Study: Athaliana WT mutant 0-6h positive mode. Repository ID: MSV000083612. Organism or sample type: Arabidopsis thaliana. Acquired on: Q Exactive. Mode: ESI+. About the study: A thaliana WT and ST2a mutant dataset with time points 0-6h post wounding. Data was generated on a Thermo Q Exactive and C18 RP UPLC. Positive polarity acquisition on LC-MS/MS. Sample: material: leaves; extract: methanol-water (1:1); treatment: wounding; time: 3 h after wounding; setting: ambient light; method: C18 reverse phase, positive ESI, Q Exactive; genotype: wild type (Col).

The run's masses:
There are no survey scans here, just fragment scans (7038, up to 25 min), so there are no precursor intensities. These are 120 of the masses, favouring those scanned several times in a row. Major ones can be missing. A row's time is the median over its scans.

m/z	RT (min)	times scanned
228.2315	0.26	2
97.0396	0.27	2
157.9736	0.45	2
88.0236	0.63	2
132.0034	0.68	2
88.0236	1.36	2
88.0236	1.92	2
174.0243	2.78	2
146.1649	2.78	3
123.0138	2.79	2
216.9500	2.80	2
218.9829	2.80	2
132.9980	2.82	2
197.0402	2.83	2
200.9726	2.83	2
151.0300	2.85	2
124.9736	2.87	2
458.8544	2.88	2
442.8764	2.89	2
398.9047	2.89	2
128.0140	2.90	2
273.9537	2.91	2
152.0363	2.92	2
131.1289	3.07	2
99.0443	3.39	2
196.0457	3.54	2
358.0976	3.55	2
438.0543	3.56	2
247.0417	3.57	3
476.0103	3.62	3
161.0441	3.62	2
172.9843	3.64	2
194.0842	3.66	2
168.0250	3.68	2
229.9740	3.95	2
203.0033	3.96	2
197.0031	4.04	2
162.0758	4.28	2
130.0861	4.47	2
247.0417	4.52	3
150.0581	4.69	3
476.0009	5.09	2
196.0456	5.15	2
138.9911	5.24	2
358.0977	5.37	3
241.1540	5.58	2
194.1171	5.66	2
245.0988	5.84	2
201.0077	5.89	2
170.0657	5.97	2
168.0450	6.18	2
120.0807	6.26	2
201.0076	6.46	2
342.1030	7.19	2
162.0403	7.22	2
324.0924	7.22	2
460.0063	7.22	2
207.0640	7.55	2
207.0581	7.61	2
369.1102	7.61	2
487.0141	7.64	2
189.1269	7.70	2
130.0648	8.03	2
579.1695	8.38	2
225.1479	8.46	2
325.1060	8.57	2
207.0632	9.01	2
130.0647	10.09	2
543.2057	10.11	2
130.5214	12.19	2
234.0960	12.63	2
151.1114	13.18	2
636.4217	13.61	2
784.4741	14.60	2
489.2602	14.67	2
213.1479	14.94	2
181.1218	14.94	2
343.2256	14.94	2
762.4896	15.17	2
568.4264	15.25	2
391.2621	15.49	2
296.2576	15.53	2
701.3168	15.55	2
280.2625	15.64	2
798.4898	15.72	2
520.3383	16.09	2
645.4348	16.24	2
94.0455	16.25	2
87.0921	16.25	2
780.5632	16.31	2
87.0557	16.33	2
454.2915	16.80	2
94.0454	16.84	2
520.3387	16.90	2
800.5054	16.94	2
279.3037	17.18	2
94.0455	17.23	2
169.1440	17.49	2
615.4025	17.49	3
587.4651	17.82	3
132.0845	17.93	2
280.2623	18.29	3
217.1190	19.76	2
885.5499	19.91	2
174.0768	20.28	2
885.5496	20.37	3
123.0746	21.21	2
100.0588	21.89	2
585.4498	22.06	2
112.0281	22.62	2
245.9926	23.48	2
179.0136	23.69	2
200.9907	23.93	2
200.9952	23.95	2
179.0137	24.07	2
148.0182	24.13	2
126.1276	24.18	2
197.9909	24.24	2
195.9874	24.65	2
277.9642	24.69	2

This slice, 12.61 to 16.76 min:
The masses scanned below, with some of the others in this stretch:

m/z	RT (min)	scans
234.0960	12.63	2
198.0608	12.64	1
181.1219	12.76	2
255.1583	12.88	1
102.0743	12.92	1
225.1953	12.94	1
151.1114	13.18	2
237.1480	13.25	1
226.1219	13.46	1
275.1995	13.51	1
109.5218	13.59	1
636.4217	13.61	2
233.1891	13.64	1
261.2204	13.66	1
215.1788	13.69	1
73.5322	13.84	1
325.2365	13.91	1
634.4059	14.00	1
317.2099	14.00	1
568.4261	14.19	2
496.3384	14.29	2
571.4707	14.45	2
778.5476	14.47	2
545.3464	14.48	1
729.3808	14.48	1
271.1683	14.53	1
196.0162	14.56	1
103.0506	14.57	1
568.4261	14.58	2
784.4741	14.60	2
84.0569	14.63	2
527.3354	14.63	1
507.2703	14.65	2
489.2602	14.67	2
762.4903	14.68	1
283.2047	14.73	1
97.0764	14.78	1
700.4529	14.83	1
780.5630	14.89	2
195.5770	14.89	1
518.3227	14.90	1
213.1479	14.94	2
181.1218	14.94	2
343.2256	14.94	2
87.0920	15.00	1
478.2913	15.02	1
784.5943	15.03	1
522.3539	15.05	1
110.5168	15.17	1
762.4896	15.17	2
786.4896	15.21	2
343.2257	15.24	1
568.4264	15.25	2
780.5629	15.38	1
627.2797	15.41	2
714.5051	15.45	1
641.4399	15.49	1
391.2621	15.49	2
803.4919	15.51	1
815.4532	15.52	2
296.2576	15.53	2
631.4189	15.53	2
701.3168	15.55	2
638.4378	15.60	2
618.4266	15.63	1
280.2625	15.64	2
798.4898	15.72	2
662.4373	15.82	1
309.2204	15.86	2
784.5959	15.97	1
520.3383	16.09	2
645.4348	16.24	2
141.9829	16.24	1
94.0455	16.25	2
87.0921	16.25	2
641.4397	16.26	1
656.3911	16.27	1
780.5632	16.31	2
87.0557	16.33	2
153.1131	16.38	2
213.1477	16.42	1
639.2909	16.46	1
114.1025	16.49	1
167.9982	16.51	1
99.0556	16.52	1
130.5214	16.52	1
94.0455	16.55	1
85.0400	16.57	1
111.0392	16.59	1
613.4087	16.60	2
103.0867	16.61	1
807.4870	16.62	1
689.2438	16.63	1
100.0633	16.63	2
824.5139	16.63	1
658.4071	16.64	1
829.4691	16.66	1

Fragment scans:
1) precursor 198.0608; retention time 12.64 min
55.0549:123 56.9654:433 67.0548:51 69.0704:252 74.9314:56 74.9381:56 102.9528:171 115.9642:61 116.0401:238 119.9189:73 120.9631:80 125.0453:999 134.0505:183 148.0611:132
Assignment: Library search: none. No formula scored well. Low-mass fragments fit 148.0611 C5H10NO4+, 69.0704 C5H9+, 67.0548 C5H7+, 55.0549 C4H7+.

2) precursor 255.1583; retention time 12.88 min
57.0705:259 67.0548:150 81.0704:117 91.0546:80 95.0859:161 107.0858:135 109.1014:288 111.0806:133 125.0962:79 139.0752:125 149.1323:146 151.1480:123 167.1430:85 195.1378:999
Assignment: The ion is C14H23O4+. Confidence 0.99.
Annotated peaks: 195.1378 = C12H19O2+ (C2H4O2 lost); 167.1430 = C11H19O+ (C3H4O3 lost); 151.1480 = C11H19+; 149.1323 = C11H17+; 139.0752 = C8H11O2+; 125.0962 = C8H13O+; 111.0806 = C7H11O+; 109.1014 = C8H13+; 107.0858 = C8H11+; 95.0859 = C7H11+; 91.0546 = C7H7+; 81.0704 = C6H9+; 67.0548 = C5H7+; 57.0705 = C4H9+

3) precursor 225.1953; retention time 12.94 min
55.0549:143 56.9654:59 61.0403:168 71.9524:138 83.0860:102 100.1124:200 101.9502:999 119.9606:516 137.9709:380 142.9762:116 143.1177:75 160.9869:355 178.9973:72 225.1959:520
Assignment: The ion is C13H25N2O+. Much of the strong signal is not assigned to this ion.

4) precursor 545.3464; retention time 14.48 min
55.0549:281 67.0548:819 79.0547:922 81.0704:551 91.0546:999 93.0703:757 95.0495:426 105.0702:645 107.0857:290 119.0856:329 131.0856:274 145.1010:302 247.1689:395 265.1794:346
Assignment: Likely formula C32H48O7 ([M+H]+, ion C32H49O7+). Confidence 0.75.
Annotated peaks: 247.1689 = C16H23O2+; 145.1010 = C11H13+; 131.0856 = C10H11+; 119.0856 = C9H11+; 107.0857 = C8H11+; 105.0702 = C8H9+; 95.0495 = C6H7O+; 93.0703 = C7H9+; 91.0546 = C7H7+; 81.0704 = C6H9+; 79.0547 = C6H7+; 67.0548 = C5H7+; 55.0549 = C4H7+

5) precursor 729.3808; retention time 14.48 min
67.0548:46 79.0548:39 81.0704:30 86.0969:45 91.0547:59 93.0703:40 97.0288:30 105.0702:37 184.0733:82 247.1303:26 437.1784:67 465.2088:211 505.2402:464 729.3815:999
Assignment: Tentative composition C38H58NaO12+. Confidence 0.59.
Annotated peaks: 729.3815 = C38H58NaO12+ precursor; 505.2402 = C25H38NaO9+; 437.1784 = C20H30NaO9+; 247.1303 = C13H20NaO3+; 105.0702 = C8H9+; 97.0288 = C5H5O2+; 93.0703 = C7H9+; 91.0547 = C7H7+; 81.0704 = C6H9+; 79.0548 = C6H7+; 67.0548 = C5H7+

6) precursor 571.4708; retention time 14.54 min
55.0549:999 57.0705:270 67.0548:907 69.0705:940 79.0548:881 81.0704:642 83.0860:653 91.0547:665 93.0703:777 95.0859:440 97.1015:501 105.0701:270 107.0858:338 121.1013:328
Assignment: Tentative composition C37H63O4+. Confidence 0.73.
Annotated peaks: 121.1013 = C9H13+; 107.0858 = C8H11+; 105.0701 = C8H9+; 97.1015 = C7H13+; 95.0859 = C7H11+; 93.0703 = C7H9+; 91.0547 = C7H7+; 83.0860 = C6H11+; 81.0704 = C6H9+; 79.0548 = C6H7+; 69.0705 = C5H9+; 67.0548 = C5H7+; 57.0705 = C4H9+; 55.0549 = C4H7+

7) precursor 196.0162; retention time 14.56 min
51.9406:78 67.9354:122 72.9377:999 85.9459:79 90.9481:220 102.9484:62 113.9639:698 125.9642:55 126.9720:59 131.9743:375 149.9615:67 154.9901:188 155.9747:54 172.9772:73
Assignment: Likely inorganic or metal-containing ion. Confidence 0.80.

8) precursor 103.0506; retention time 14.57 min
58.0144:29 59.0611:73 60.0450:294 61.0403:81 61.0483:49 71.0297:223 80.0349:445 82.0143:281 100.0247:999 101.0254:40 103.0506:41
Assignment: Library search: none. No formula scored well. Losses from the precursor: HNCO to 60.0450. Low-mass fragments fit 60.0450 C2H6NO+, 59.0611 C2H7N2+.

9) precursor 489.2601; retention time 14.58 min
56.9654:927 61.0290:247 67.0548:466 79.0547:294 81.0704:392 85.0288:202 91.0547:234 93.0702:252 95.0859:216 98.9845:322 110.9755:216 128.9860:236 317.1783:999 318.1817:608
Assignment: The ion is C24H42O8P+. This ion alone may not settle the call. Confidence 0.94.
Annotated peaks: 98.9845 = H4O4P+; 95.0859 = C7H11+; 93.0702 = C7H9+; 91.0547 = C7H7+; 85.0288 = C4H5O2+; 81.0704 = C6H9+; 79.0547 = C6H7+; 67.0548 = C5H7+; 61.0290 = C2H5O2+

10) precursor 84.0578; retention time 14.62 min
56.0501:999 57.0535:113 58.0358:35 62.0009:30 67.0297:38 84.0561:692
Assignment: Likely formula C3H5N3 ([M+H]+, ion C3H6N3+).

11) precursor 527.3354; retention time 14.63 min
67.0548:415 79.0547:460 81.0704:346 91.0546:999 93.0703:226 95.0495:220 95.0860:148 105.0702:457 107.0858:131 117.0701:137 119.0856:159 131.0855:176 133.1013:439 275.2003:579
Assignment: Tentative composition C32H47O6+. Confidence 0.59.
Annotated peaks: 275.2003 = C18H27O2+; 133.1013 = C10H13+; 131.0855 = C10H11+; 119.0856 = C9H11+; 117.0701 = C9H9+; 107.0858 = C8H11+; 105.0702 = C8H9+; 95.0860 = C7H11+; 95.0495 = C6H7O+; 93.0703 = C7H9+; 91.0546 = C7H7+; 81.0704 = C6H9+; 79.0547 = C6H7+; 67.0548 = C5H7+

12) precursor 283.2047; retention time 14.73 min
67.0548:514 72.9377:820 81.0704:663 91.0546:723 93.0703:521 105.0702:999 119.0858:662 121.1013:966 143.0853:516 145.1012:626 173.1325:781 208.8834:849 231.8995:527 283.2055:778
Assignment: The ion is C20H27O+. Confidence 1.00.
Annotated peaks: 283.2055 = C20H27O+ precursor; 173.1325 = C13H17+; 145.1012 = C11H13+; 143.0853 = C11H11+; 121.1013 = C9H13+; 119.0858 = C9H11+; 105.0702 = C8H9+; 93.0703 = C7H9+; 91.0546 = C7H7+; 81.0704 = C6H9+; 67.0548 = C5H7+
Candidates for C20H26O [M+H]+, with the chance of each: 3,4-didehydroretinal, CC(C=CC=C(C)C=CC1=C(C)C=CCC1(C)C)=CC=O 0.20; CC(C=CC=C(C)C1=CC2=C(C)CCCC2(C)C1)=CC=O 0.04; other 0.76

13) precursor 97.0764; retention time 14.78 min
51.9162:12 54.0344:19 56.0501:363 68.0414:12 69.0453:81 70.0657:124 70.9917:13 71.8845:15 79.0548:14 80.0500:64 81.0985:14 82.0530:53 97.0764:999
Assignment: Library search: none. No formula scored well. Losses from the precursor: NH3 to 80.0500, HCN to 70.0657, C2H4 to 69.0453. Low-mass fragments fit 80.0500 C5H6N+, 70.0657 C4H8N+, 69.0453 C3H5N2+, 56.0501 C3H6N+, 54.0344 C3H4N+.

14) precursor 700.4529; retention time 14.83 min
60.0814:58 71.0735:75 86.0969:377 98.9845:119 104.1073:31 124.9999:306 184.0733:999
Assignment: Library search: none. Formula candidates: C37H67NO9P+ 0.64. If right, neutral C37H66NO9P, [M+H]+. Under C37H67NO9P+: assigned ions: 184.0733 C5H15NO4P+, 124.9999 C2H6O4P+, 98.9845 H4O4P+, 86.0969 C5H12N+, 60.0814 C3H10N+.

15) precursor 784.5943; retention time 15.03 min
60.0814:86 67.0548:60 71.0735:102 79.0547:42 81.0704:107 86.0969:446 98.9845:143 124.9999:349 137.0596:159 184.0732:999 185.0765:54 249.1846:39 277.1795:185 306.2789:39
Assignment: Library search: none. No formula scored well. Low-mass fragments fit 86.0969 C5H12N+, 81.0704 C6H9+, 67.0548 C5H7+, 60.0814 C3H10N+.

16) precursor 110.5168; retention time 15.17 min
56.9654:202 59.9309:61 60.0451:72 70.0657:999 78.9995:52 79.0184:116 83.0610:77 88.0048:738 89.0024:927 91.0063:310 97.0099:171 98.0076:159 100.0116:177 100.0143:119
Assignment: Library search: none. No formula scored well.

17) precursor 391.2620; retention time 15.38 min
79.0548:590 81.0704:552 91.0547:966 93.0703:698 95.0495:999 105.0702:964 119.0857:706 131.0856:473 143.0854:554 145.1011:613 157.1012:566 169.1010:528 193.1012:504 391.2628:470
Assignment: The ion is best explained as C27H35O2+.
Annotated peaks: 391.2628 = C27H35O2+ precursor; 193.1012 = C15H13+; 169.1010 = C13H13+; 157.1012 = C12H13+; 145.1011 = C11H13+; 143.0854 = C11H11+; 131.0856 = C10H11+; 119.0857 = C9H11+; 105.0702 = C8H9+; 95.0495 = C6H7O+; 93.0703 = C7H9+; 91.0547 = C7H7+; 81.0704 = C6H9+; 79.0548 = C6H7+

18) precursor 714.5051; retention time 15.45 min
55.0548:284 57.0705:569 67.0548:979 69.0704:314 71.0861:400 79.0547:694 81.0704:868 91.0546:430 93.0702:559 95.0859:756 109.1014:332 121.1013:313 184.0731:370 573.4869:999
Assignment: The ion is C39H73NO8P+. Confidence 1.00.
Annotated peaks: 184.0731 = C5H15NO4P+; 121.1013 = C9H13+; 109.1014 = C8H13+; 95.0859 = C7H11+; 93.0702 = C7H9+; 91.0546 = C7H7+; 81.0704 = C6H9+; 79.0547 = C6H7+; 71.0861 = C5H11+; 69.0704 = C5H9+; 67.0548 = C5H7+; 57.0705 = C4H9+; 55.0548 = C4H7+

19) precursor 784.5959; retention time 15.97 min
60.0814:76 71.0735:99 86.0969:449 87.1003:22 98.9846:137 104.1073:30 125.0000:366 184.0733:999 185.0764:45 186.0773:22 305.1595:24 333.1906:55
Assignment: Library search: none. No formula scored well. Low-mass fragments fit 86.0969 C5H12N+, 60.0814 C3H10N+.

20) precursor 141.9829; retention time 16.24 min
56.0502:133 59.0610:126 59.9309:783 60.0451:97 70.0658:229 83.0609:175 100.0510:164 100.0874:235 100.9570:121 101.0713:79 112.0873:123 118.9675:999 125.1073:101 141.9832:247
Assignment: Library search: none. No formula scored well.

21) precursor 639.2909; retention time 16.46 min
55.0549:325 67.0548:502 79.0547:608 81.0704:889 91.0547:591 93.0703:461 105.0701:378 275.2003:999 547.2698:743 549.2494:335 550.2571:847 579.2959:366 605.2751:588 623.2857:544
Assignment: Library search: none. No formula scored well. Low-mass fragments fit 105.0701 C8H9+, 93.0703 C7H9+, 91.0547 C7H7+, 81.0704 C6H9+, 79.0547 C6H7+, 67.0548 C5H7+, 55.0549 C4H7+.

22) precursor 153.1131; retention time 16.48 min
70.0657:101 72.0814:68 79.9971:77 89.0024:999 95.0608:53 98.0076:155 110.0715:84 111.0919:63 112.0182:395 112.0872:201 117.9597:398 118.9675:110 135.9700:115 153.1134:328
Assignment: The ion is C7H13N4+. Much of the strong signal is not assigned to this ion.

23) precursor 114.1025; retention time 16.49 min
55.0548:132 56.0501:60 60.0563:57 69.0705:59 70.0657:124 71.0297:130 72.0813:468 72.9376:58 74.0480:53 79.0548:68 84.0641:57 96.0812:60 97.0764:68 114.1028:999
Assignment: Likely formula C5H11N3 ([M+H]+, ion C5H12N3+). Confidence 0.75.
Annotated peaks: 114.1028 = C5H12N3+ precursor; 97.0764 = C5H9N2+ (NH3 lost); 72.0813 = C4H10N+ (CH2N2 lost); 70.0657 = C4H8N+ (CH4N2 lost); 56.0501 = C3H6N+ (C2H6N2 lost); 55.0548 = C4H7+ (CH5N3 lost)

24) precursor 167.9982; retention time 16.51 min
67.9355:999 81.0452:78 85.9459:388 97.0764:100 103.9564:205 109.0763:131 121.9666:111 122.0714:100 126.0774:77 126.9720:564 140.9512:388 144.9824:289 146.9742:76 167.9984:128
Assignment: Likely inorganic or metal-containing ion. Confidence 0.80.

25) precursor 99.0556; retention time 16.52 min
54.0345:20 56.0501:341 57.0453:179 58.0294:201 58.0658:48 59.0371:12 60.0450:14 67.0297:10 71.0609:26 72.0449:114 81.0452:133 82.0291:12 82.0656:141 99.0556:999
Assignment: Tentative composition C4H7N2O+. Confidence 0.80.
Annotated peaks: 99.0556 = C4H7N2O+ precursor; 81.0452 = C4H5N2+ (H2O lost); 72.0449 = C3H6NO+ (HCN lost); 71.0609 = C3H7N2+ (CO lost); 58.0294 = C2H4NO+ (C2H3N lost); 57.0453 = C2H5N2+ (C2H2O lost); 56.0501 = C3H6N+ (HNCO lost); 54.0345 = C3H4N+ (CH3NO lost)

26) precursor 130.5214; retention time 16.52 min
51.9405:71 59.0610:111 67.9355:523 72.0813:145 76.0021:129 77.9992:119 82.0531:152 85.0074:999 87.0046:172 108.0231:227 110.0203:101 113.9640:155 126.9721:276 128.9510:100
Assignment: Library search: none. No formula scored well.

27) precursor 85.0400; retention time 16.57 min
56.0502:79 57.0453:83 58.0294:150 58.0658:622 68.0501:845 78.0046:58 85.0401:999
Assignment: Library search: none. No formula scored well. Losses from the precursor: HCN to 58.0294. Low-mass fragments fit 58.0294 C2H4NO+, 57.0453 C2H5N2+.

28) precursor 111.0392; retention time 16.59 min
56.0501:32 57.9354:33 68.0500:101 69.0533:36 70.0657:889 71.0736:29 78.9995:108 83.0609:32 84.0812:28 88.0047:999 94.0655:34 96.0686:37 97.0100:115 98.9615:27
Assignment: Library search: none. No formula scored well.

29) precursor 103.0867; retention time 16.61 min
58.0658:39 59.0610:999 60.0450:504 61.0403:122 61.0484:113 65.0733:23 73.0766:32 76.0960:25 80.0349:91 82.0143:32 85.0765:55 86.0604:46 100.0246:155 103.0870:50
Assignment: Likely formula C4H10N2O ([M+H]+, ion C4H11N2O+). Confidence 0.79.
Annotated peaks: 103.0870 = C4H11N2O+ precursor; 86.0604 = C4H8NO+ (NH3 lost); 85.0765 = C4H9N2+ (H2O lost); 60.0450 = C2H6NO+ (C2H5N lost); 59.0610 = C2H7N2+ (C2H4O lost)
Candidates for C4H10N2O [M+H]+, with the chance of each: 3,5-dimethyl-1,2,4-oxadiazolidine, CC1NOC(C)N1 0.18; 2,5-dimethyl-1,3,4-oxadiazolidine, CC1NNC(C)O1 0.07; other 0.75

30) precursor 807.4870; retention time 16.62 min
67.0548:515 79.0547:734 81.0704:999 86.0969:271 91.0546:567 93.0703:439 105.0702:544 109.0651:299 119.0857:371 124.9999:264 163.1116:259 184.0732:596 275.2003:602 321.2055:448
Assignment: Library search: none. No formula scored well. Low-mass fragments fit 119.0857 C9H11+, 109.0651 C7H9O+, 105.0702 C8H9+, 93.0703 C7H9+, 91.0546 C7H7+, 86.0969 C5H12N+, 81.0704 C6H9+, 79.0547 C6H7+, 67.0548 C5H7+.

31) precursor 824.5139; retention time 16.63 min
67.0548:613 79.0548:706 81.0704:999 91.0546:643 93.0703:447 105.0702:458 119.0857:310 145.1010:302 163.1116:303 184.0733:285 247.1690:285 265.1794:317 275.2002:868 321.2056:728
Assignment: Likely formula C44H70O13 ([M+NH4]+, ion C44H74NO13+). This ion alone may not settle the call. Confidence 0.71.
Annotated peaks: 275.2002 = C18H27O2+; 247.1690 = C16H23O2+; 163.1116 = C11H15O+; 145.1010 = C11H13+; 119.0857 = C9H11+; 105.0702 = C8H9+; 93.0703 = C7H9+; 91.0546 = C7H7+; 81.0704 = C6H9+; 79.0548 = C6H7+; 67.0548 = C5H7+

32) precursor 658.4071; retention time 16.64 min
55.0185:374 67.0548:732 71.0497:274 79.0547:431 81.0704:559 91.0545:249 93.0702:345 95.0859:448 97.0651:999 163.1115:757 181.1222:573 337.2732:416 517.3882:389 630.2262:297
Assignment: Tentative composition C34H61NO9P+. Confidence 0.54.
Annotated peaks: 517.3882 = C32H53O5+; 181.1222 = C11H17O2+; 163.1115 = C11H15O+; 97.0651 = C6H9O+; 95.0859 = C7H11+; 93.0702 = C7H9+; 91.0545 = C7H7+; 81.0704 = C6H9+; 79.0547 = C6H7+; 71.0497 = C4H7O+; 67.0548 = C5H7+; 55.0185 = C3H3O+

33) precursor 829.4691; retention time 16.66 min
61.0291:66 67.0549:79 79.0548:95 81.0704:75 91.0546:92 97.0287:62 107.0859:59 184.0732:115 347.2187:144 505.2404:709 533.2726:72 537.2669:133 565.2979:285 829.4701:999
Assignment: Comes out with scan 31, and the two masses fit one molecule, C44H70O13, as [M+NH4]+ there and [M+Na]+ here. The ion is then C44H70NaO13+.
Annotated peaks: 829.4701 = C44H70NaO13+ precursor; 565.2979 = C28H46NaO10+; 537.2669 = C26H42NaO10+; 533.2726 = C27H42NaO9+; 505.2404 = C25H38NaO9+; 107.0859 = C8H11+; 97.0287 = C5H5O2+; 91.0546 = C7H7+; 81.0704 = C6H9+; 79.0548 = C6H7+; 67.0549 = C5H7+; 61.0291 = C2H5O2+

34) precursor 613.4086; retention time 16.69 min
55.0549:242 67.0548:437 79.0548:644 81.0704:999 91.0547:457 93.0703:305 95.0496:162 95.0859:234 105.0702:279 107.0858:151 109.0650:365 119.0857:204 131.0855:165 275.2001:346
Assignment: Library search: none. Formula candidates: C37H57O7+ 0.85. If right, neutral C37H56O7, [M+H]+. Under C37H57O7+: fragment formulas: 131.0855 C10H11+, 119.0857 C9H11+, 109.0650 C7H9O+, 107.0858 C8H11+, 105.0702 C8H9+, 95.0859 C7H11+, 95.0496 C6H7O+, 93.0703 C7H9+, 91.0547 C7H7+, 81.0704 C6H9+, 79.0548 C6H7+, 67.0548 C5H7+, 55.0549 C4H7+.

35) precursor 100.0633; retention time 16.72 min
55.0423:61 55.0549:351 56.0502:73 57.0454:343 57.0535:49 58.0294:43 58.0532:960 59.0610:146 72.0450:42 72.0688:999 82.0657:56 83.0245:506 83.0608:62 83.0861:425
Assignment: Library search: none. No formula scored well. Losses from the precursor: CO to 72.0688, C2H2O to 58.0532. Low-mass fragments fit 83.0608 C4H7N2+, 59.0610 C2H7N2+, 57.0454 C2H5N2+, 56.0502 C3H6N+, 55.0549 C4H7+.

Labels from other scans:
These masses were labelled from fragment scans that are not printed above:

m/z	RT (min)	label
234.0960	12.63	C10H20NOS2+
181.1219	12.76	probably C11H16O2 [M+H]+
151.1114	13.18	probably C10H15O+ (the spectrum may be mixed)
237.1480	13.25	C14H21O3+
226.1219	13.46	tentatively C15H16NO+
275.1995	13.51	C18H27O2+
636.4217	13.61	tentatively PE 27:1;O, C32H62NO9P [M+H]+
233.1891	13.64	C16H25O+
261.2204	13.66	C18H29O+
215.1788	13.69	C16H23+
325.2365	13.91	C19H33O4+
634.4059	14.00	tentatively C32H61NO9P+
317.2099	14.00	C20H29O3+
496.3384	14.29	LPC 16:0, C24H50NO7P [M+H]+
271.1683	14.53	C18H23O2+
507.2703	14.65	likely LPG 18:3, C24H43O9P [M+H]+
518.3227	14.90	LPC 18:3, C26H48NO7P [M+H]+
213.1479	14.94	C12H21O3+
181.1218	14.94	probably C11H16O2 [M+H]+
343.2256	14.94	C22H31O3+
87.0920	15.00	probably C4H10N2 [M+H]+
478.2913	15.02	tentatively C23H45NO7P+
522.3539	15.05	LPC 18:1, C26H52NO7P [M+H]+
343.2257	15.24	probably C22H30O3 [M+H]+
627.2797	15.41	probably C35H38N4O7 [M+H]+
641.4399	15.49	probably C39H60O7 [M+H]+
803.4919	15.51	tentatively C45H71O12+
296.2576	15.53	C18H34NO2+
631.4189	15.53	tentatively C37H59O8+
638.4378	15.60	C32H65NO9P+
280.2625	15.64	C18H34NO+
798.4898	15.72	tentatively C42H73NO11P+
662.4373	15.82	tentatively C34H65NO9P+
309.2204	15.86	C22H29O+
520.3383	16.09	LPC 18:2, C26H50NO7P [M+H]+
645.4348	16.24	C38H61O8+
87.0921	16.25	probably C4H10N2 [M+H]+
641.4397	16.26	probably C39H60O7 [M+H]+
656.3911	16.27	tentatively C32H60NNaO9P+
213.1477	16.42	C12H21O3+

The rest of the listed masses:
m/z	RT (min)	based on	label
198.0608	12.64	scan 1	no label
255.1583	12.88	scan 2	C14H23O4+
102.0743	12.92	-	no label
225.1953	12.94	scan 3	probably C13H25N2O+ (the spectrum may be mixed)
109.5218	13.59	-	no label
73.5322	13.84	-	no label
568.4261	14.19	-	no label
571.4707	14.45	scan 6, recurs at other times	tentatively C37H63O4+ (perhaps background, or a peak's tail)
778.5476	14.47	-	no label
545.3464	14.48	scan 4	probably C32H48O7 [M+H]+
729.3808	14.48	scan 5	tentatively C38H58NaO12+
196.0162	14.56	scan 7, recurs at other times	probably an inorganic or metal-containing ion (perhaps background, or a peak's tail)
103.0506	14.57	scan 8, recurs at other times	no label (perhaps background, or a peak's tail)
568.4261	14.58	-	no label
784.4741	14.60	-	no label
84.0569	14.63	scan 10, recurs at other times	probably C3H5N3 [M+H]+ (perhaps background, or a peak's tail)
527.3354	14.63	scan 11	tentatively C32H47O6+
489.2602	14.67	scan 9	probably C24H42O8P+
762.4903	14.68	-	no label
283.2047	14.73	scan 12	C20H27O+
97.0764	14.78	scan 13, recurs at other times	no label (perhaps background, or a peak's tail)
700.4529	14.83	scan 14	no label
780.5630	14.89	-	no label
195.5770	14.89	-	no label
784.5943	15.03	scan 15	no label
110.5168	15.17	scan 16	no label
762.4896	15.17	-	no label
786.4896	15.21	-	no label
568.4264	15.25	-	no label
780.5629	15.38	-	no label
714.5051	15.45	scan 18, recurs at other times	C39H73NO8P+ (perhaps background, or a peak's tail)
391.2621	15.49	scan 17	C27H35O2+
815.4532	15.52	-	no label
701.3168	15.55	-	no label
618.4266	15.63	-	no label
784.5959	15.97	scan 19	no label
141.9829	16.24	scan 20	no label
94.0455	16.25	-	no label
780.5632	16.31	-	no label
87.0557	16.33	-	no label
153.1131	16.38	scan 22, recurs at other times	probably C7H13N4+ (the spectrum may be mixed) (perhaps background, or a peak's tail)
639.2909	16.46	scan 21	no label
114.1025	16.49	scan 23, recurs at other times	probably C5H11N3 [M+H]+ (perhaps background, or a peak's tail)
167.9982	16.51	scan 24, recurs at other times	probably an inorganic or metal-containing ion (perhaps background, or a peak's tail)
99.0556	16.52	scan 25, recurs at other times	tentatively C4H7N2O+ (perhaps background, or a peak's tail)
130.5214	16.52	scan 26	no label
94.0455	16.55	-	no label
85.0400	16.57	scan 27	no label
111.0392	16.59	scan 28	no label
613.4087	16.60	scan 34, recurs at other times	no label (perhaps background, or a peak's tail)
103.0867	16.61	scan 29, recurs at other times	probably C4H10N2O [M+H]+ (perhaps background, or a peak's tail)
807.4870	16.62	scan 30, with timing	probably [M+H]+ of the molecule that gives 824.5139 (C44H70O13)
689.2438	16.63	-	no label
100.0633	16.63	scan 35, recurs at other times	no label (perhaps background, or a peak's tail)
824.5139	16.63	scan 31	probably C44H70O13 [M+NH4]+
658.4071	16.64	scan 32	tentatively C34H61NO9P+
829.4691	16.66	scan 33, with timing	probably [M+Na]+ of the molecule that gives 824.5139 (C44H70O13)

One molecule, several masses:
- At 16.63 min, 3 masses probably come from one molecule, C44H70O13: 824.5139 [M+NH4]+, 807.4870 [M+H]+ and 829.4691 [M+Na]+.